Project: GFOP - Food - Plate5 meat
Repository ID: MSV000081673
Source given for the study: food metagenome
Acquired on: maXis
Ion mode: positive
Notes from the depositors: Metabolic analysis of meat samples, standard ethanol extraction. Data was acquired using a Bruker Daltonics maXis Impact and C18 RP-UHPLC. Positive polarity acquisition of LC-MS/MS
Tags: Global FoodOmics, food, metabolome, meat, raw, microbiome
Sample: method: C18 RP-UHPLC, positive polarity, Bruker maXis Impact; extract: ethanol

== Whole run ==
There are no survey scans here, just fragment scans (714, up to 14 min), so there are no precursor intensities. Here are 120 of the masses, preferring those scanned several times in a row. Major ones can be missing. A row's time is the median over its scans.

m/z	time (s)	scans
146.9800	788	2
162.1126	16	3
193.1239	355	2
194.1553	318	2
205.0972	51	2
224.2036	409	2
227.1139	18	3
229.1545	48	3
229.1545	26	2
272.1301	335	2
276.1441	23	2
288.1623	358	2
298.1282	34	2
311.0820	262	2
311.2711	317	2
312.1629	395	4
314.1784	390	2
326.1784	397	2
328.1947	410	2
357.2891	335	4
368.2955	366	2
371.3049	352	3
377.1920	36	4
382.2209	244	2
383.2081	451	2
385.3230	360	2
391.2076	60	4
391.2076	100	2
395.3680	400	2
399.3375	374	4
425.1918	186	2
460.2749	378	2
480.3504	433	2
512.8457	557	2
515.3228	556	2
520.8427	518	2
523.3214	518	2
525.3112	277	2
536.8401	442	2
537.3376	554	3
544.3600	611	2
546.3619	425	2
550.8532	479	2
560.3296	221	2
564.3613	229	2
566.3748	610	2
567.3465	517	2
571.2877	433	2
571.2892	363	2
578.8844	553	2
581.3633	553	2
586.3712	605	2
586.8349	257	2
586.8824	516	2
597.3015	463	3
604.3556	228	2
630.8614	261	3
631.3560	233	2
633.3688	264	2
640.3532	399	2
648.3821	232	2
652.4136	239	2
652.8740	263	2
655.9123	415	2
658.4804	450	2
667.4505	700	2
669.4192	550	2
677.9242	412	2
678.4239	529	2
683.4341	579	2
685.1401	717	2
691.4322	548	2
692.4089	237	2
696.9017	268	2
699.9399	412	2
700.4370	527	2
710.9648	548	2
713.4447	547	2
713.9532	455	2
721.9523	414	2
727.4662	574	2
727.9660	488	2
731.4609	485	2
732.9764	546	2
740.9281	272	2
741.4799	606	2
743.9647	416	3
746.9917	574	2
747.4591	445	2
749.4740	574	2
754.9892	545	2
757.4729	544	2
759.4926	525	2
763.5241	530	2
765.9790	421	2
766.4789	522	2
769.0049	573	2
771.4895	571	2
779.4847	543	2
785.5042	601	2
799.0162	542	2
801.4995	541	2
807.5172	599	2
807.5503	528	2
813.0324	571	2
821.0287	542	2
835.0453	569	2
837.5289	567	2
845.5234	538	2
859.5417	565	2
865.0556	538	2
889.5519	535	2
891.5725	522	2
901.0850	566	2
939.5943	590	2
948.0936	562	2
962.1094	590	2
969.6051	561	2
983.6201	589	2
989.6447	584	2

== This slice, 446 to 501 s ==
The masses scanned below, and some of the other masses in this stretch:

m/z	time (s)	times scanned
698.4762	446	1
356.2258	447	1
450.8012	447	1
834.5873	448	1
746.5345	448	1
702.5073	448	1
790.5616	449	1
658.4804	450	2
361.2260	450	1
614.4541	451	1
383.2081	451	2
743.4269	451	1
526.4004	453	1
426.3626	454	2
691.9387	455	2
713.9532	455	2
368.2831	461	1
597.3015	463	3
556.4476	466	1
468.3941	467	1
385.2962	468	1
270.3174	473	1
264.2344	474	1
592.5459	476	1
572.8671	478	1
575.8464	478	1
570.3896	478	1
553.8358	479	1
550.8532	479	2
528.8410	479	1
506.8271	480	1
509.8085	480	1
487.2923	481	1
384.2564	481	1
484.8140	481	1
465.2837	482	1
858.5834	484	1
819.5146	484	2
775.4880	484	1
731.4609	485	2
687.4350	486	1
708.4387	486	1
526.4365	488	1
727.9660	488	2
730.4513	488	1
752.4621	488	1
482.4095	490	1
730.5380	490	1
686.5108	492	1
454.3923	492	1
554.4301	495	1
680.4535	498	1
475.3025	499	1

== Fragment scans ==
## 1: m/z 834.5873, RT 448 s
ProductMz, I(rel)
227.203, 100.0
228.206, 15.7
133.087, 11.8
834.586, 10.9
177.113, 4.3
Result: Likely CCCCCCCCCCCC(=O)OCCOCCOCCOCCOCCOCCOCCOCCOCCOCCOCCOCCOCCOCCO or a close isomer (C40H80O16, [M+NH4]+). Estimated probability 0.76. Class: Fatty Acyls.
Peak assignments: 834.586: precursor; 227.203: C14H27O2+; 177.113: C8H17O4+

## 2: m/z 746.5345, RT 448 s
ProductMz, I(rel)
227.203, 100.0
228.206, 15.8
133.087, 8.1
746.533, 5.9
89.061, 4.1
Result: Likely CCCCCCCCCCCC(=O)OCCOCCOCCOCCOCCOCCOCCOCCOCCOCCOCCOCCO or a close isomer (C36H72O14, [M+NH4]+). Estimated probability 0.72. Class: Fatty Acyls.
Peak assignments: 746.533: precursor; 227.203: C14H27O2+; 89.061: C4H9O2+

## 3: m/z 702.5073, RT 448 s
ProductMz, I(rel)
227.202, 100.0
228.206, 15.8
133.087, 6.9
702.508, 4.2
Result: Likely CCCCCCCCCCCC(=O)OCCOCCOCCOCCOCCOCCOCCOCCOCCOCCOCCO or a close isomer (C34H68O13, [M+NH4]+). Estimated probability 0.76. Class: Fatty Acyls.
Peak assignments: 702.508: precursor; 227.202: C14H27O2+

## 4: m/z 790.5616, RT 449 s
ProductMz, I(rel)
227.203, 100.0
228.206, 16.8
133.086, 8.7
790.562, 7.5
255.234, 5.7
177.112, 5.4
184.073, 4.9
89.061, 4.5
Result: Likely CCCCCCCCCCCC(=O)OCCOCCOCCOCCOCCOCCOCCOCCOCCOCCOCCOCCOCCO or a close isomer (C38H76O15, [M+NH4]+). Estimated probability 0.73. Class: Fatty Acyls.
Peak assignments: 790.562: precursor; 255.234: C16H31O2+; 227.203: C14H27O2+; 177.112: C8H17O4+; 89.061: C4H9O2+

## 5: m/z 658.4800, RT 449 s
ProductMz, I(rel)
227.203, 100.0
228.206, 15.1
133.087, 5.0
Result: Likely CCCCCCCCCCCC(=O)OCCOCCOCCOCCOCCOCCOCCOCCOCCOCCO or a close isomer (C32H64O12, [M+NH4]+). Estimated probability 0.75. Class: Fatty Acyls.
Peak assignments: 227.203: C14H27O2+

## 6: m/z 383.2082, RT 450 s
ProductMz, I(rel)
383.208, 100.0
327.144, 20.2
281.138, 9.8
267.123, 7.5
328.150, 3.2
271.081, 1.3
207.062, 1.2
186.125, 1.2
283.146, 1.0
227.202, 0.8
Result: Likely Tributyl citrate, CCCCOC(=O)CC(O)(CC(=O)OCCCC)C(=O)OCCCC (C18H32O7, [M+Na]+). Estimated probability 0.85. Class: Carboxylic acids and derivatives.
Structure candidates for C18H32O7 [M+Na]+, most likely first: Tributyl citrate, CCCCOC(=O)CC(O)(CC(=O)OCCCC)C(=O)OCCCC, p=0.85; tris(2-methylpropyl) 2-hydroxypropane-1,2,3-tricarboxylate, CC(C)COC(=O)CC(O)(CC(=O)OCC(C)C)C(=O)OCC(C)C, p=0.06; other, p=0.09
Peak assignments: 383.208: precursor; 327.144: C14H24NaO7+; 271.081: C10H16NaO7+; 267.123: C12H20NaO5+; 227.202: C14H27O2+; 207.062: C9H12NaO4+

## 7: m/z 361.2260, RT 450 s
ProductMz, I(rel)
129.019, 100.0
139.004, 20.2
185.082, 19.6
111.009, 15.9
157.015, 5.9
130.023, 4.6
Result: Elutes with scan 6, and together they fit one molecule, C18H32O7, as [M+Na]+ there and [M+H]+ here. Likely Tributyl citrate, CCCCOC(=O)CC(O)(CC(=O)OCCCC)C(=O)OCCCC (C18H32O7, [M+H]+). Estimated probability 0.80. Class: Carboxylic acids and derivatives.
Structure candidates for C18H32O7 [M+H]+, most likely first: Tributyl citrate, CCCCOC(=O)CC(O)(CC(=O)OCCCC)C(=O)OCCCC, p=0.80; dibutyl 2-(1-butylperoxyethenyl)-2-hydroxybutanedioate, C=C(OOCCCC)C(O)(CC(=O)OCCCC)C(=O)OCCCC, p=0.05; tris(2-methylpropyl) 2-hydroxypropane-1,2,3-tricarboxylate, CC(C)COC(=O)CC(O)(CC(=O)OCC(C)C)C(=O)OCC(C)C, p=0.04; other, p=0.11
Peak assignments: 185.082: C9H13O4+; 157.015: C6H5O5+; 129.019: C5H5O4+; 111.009: C5H3O3+

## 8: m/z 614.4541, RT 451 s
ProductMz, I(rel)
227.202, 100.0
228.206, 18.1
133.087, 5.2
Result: Likely CCCCCCCCCCCC(=O)OCCOCCOCCOCCOCCOCCOCCOCCOCCO or a close isomer (C30H60O11, [M+NH4]+). Estimated probability 0.71. Class: Fatty Acyls.
Peak assignments: 227.202: C14H27O2+

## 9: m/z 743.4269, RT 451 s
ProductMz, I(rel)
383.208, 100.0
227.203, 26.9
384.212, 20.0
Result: Appears at about the same time as scan 6, and the two masses fit one molecule, C18H32O7, as [M+Na]+ there and [2M+Na]+ here. Likely Tributyl citrate, CCCCOC(=O)CC(O)(CC(=O)OCCCC)C(=O)OCCCC (C18H32O7, [2M+Na]+). Estimated probability 0.74. Class: Carboxylic acids and derivatives. Another ion of the same compound would help confirm this.
Peak assignments: 227.203: C14H27O2+

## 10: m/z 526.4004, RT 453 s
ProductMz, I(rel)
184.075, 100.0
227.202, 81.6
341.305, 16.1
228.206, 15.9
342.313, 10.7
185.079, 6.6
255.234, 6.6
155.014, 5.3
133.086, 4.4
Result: Formula candidates: C32H52N3O3+ 0.15. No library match.

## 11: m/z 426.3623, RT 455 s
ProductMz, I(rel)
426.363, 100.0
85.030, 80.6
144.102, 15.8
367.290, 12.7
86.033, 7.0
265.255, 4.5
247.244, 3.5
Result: Composition C25H48NO4+; not identified further. Estimated probability 1.00. Class: Fatty Acyls.
Peak assignments: 426.363: precursor; 265.255: C18H33O+; 247.244: C18H31+; 144.102: C7H14NO2+; 85.030: C4H5O2+

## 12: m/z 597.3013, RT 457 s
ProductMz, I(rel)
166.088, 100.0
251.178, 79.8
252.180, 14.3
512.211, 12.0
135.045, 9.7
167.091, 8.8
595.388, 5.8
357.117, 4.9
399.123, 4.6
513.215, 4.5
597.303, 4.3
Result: C36H41N2O6+; most likely C36H40N2O6 as [M+H]+. No structure assigned. Estimated probability 0.89. Class: Benzodioxoles.
Peak assignments: 597.303: precursor; 512.211: C31H30NO6+; 399.123: C25H19O5+; 357.117: C23H17O4+; 251.178: C14H23N2O2+; 166.088: C9H12NO2+; 135.045: C8H7O2+

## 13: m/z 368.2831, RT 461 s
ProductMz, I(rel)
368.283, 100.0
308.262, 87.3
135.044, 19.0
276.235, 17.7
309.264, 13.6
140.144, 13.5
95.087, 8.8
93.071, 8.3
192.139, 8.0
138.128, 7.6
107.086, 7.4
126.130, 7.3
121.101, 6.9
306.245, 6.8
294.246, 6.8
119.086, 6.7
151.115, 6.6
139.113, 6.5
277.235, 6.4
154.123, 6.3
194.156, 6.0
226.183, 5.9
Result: Composition C21H38NO4+; not identified further. Estimated probability 0.98.
Peak assignments: 368.283: precursor; 308.262: C19H34NO2+; 306.245: C19H32NO2+; 294.246: C18H32NO2+; 276.235: C18H30NO+; 226.183: C13H24NO2+; 194.156: C12H20NO+; 192.139: C12H18NO+; 154.123: C9H16NO+; 140.144: C9H18N+; 139.113: C9H15O+; 138.128: C9H16N+; 135.044: C8H7O2+; 121.101: C9H13+; 119.086: C9H11+; 107.086: C8H11+; 95.087: C7H11+; 93.071: C7H9+

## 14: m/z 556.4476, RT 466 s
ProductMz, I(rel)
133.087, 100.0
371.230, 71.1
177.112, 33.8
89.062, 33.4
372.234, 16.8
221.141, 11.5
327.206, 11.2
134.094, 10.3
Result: Tentatively Octaethylene glycol monododecyl ether, CCCCCCCCCCCCOCCOCCOCCOCCOCCOCCOCCOCCO or a related isomer (C28H58O9, [M+NH4]+). Estimated probability 0.52. Class: Organooxygen compounds.
Peak assignments: 371.230: C16H35O9+; 327.206: C14H31O8+; 177.112: C8H17O4+

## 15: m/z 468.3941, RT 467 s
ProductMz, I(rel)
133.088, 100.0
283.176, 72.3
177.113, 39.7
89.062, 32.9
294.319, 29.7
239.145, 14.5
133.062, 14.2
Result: C24H54NO7+; most likely C24H50O7 as [M+NH4]+. No structure assigned. Estimated probability 0.75. Class: Organooxygen compounds.
Structure candidates for C24H50O7 [M+NH4]+, most likely first: Hexaethylene glycol monododecyl ether, CCCCCCCCCCCCOCCOCCOCCOCCOCCOCCO, p=0.14; CCCCCCCCCCC(C)OCCOCCOCCOCCOCCOCCO (in silico), p=0.10; CC(C)CC(C)CC(CC(C)C)OCCOCCOCCOCCOCCOCCO, p=0.05; other, p=0.71
Peak assignments: 283.176: C12H27O7+

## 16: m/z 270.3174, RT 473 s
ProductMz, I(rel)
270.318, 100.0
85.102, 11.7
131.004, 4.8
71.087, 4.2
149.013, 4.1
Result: Composition C18H40N+; not identified further. Estimated probability 0.99. Class: Organonitrogen compounds.
Peak assignments: 270.318: precursor; 85.102: C6H13+; 71.087: C5H11+

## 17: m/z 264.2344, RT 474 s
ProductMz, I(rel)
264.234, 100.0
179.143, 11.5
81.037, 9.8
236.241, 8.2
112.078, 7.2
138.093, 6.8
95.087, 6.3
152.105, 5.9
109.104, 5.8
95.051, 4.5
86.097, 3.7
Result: A weak lead: FA 12:2 amide of piperidine, C17H29NO, [M+H]+. Estimated probability 0.63.
Peak assignments: 264.234: precursor; 179.143: C12H19O+; 138.093: C8H12NO+; 112.078: C6H10NO+; 95.087: C7H11+; 95.051: C6H7O+; 86.097: C5H12N+

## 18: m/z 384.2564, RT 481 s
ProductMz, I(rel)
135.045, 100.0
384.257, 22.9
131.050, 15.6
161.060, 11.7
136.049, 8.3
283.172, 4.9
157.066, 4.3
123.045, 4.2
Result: Level 2: guineensine | C24H33NO3 | [M+H]+ | CC(C)CNC(=O)C=CC=CCCCCCCC=Cc1ccc2c(c1)OCO2 Chain isomers are possible. Class: Organoheterocyclic compounds > Benzodioxoles.
Peak assignments: 384.257: precursor; 283.172: C19H23O2+; 161.060: C10H9O2+; 157.066: C11H9O+; 135.045: C8H7O2+; 131.050: C9H7O+; 123.045: C7H7O2+

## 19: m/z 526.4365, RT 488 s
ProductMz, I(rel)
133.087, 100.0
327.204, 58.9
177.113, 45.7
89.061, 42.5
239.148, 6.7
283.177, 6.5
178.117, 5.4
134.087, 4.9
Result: C27H60NO8+; most likely C27H56O8 as [M+NH4]+. No structure assigned. Estimated probability 0.98. Class: Organooxygen compounds.
Structure candidates for C27H56O8 [M+NH4]+, most likely first: CCCCCCCCCCCCCOCCOCCOCCOCCOCCOCCOCCO, p=0.19; CCCCCCCCCCCC(C)OCCOCCOCCOCCOCCOCCOCCO (in silico), p=0.10; other, p=0.71
Peak assignments: 327.204: C14H31O8+; 283.177: C12H27O7+; 239.148: C10H23O6+

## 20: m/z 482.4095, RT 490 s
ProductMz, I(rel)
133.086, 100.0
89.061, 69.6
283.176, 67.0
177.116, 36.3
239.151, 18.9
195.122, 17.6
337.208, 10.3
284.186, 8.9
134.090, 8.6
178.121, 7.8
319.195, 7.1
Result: Composition C25H56NO7+; not identified further. Estimated probability 1.00. Class: Organooxygen compounds.
Peak assignments: 283.176: C12H27O7+; 239.151: C10H23O6+; 195.122: C8H19O5+

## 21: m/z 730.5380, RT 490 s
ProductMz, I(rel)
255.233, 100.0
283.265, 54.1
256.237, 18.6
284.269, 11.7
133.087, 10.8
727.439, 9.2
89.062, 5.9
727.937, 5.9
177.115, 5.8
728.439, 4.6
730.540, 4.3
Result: Tentatively CCCCCCCCCCCCCC(=O)OCCOCCOCCOCCOCCOCCOCCOCCOCCOCCOCCO or a related isomer (C36H72O13, [M+NH4]+). Estimated probability 0.67. Class: Fatty Acyls.
Peak assignments: 730.540: precursor; 283.265: C18H35O2+; 255.233: C16H31O2+

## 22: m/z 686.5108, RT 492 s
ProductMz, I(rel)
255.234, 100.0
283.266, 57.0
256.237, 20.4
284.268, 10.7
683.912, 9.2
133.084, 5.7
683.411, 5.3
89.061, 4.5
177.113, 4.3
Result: Formula candidates: C40H68N3O6+ 0.20. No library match.

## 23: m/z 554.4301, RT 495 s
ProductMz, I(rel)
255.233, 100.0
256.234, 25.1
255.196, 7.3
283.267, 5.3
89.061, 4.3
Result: Likely CCCCCCCCCCCCCC(=O)OCCOCCOCCOCCOCCOCCOCCO or a close isomer (C28H56O9, [M+NH4]+). Estimated probability 0.73. Class: Fatty Acyls.
Peak assignments: 283.267: C18H35O2+; 255.233: C16H31O2+; 255.196: C15H27O3+; 89.061: C4H9O2+

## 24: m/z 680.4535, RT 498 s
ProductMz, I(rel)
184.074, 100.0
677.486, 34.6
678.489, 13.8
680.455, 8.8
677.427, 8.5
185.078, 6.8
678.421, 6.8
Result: C34H67NO10P+; most likely C34H66NO10P as [M+H]+. No structure assigned. Estimated probability 0.75. Class: Glycerophospholipids.
Peak assignments: 680.455: precursor; 184.074: C5H15NO4P+

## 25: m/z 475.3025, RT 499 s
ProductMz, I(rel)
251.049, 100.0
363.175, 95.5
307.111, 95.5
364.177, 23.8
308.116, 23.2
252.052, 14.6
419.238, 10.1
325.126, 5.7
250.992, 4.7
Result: C28H44O4P+; most likely C28H43O4P as [M+H]+. No structure assigned. Estimated probability 0.90. Class: Organic phosphoric acids and derivatives.
Peak assignments: 419.238: C24H36O4P+; 363.175: C20H28O4P+; 307.111: C16H20O4P+

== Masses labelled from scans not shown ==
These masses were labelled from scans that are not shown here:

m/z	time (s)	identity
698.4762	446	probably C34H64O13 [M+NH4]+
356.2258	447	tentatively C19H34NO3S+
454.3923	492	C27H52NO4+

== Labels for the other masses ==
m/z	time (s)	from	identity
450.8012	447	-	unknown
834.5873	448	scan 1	likely CCCCCCCCCCCC(=O)OCCOCCOCCOCCOCCOCCOCCOCCOCCOCCOCCOCCOCCOCCO or an isomer, C40H80O16 [M+NH4]+, usually a lab contaminant
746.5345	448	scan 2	likely CCCCCCCCCCCC(=O)OCCOCCOCCOCCOCCOCCOCCOCCOCCOCCOCCOCCO or an isomer, C36H72O14 [M+NH4]+, usually a lab contaminant
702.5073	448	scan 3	likely CCCCCCCCCCCC(=O)OCCOCCOCCOCCOCCOCCOCCOCCOCCOCCOCCO or an isomer, C34H68O13 [M+NH4]+, usually a lab contaminant
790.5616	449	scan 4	likely CCCCCCCCCCCC(=O)OCCOCCOCCOCCOCCOCCOCCOCCOCCOCCOCCOCCOCCO or an isomer, C38H76O15 [M+NH4]+, usually a lab contaminant
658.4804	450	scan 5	likely CCCCCCCCCCCC(=O)OCCOCCOCCOCCOCCOCCOCCOCCOCCOCCO or an isomer, C32H64O12 [M+NH4]+, usually a lab contaminant
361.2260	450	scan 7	likely Tributyl citrate, C18H32O7 [M+H]+, usually a lab contaminant
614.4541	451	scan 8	likely CCCCCCCCCCCC(=O)OCCOCCOCCOCCOCCOCCOCCOCCOCCO or an isomer, C30H60O11 [M+NH4]+, usually a lab contaminant
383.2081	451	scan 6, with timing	probably [M+Na]+ of the molecule that gives 361.2260 (likely Tributyl citrate), usually a lab contaminant
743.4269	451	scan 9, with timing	probably [2M+Na]+ of the molecule that gives 361.2260 (likely Tributyl citrate), usually a lab contaminant
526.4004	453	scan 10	unknown
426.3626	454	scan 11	C25H48NO4+
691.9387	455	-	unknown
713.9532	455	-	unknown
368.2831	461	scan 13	C21H38NO4+
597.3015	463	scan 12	probably C36H40N2O6 [M+H]+
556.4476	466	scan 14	tentatively Octaethylene glycol monododecyl ether or an isomer, C28H58O9 [M+NH4]+, usually a lab contaminant
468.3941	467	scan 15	probably C24H50O7 [M+NH4]+
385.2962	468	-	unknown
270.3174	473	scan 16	C18H40N+
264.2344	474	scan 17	tentatively FA 12:2 amide of piperidine, C17H29NO [M+H]+
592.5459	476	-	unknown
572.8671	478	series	probably a PEG-type polymer or detergent, in a series 44.026 Da apart in neutral mass
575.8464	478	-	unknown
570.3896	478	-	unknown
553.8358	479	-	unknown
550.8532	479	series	probably a PEG-type polymer or detergent, in a series 44.026 Da apart in neutral mass
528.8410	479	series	probably a PEG-type polymer or detergent, in a series 44.026 Da apart in neutral mass
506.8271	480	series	probably a PEG-type polymer or detergent, in a series 44.026 Da apart in neutral mass
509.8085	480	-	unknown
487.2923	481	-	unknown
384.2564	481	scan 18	putatively guineensine or an isomer, C24H33NO3 [M+H]+
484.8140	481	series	probably a PEG-type polymer or detergent, in a series 44.026 Da apart in neutral mass
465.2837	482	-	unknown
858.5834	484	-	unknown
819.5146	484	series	probably a PEG-type polymer or detergent, in a series 44.026 Da apart in neutral mass
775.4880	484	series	probably a PEG-type polymer or detergent, in a series 44.026 Da apart in neutral mass
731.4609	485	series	probably a PEG-type polymer or detergent, in a series 44.026 Da apart in neutral mass
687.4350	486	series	probably a PEG-type polymer or detergent, in a series 44.026 Da apart in neutral mass
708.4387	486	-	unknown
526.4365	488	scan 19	probably C27H56O8 [M+NH4]+
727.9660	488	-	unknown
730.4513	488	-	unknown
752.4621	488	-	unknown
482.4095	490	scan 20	C25H56NO7+
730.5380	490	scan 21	tentatively CCCCCCCCCCCCCC(=O)OCCOCCOCCOCCOCCOCCOCCOCCOCCOCCOCCO or an isomer, C36H72O13 [M+NH4]+, usually a lab contaminant
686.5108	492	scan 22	unknown
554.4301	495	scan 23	likely CCCCCCCCCCCCCC(=O)OCCOCCOCCOCCOCCOCCOCCO or an isomer, C28H56O9 [M+NH4]+, usually a lab contaminant
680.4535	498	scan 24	probably C34H66NO10P [M+H]+
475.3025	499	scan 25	probably C28H43O4P [M+H]+

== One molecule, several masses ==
- At 450 s, 3 masses probably come from one molecule, likely Tributyl citrate (C18H32O7), usually a lab contaminant: 361.2260 [M+H]+, 383.2081 [M+Na]+ and 743.4269 [2M+Na]+.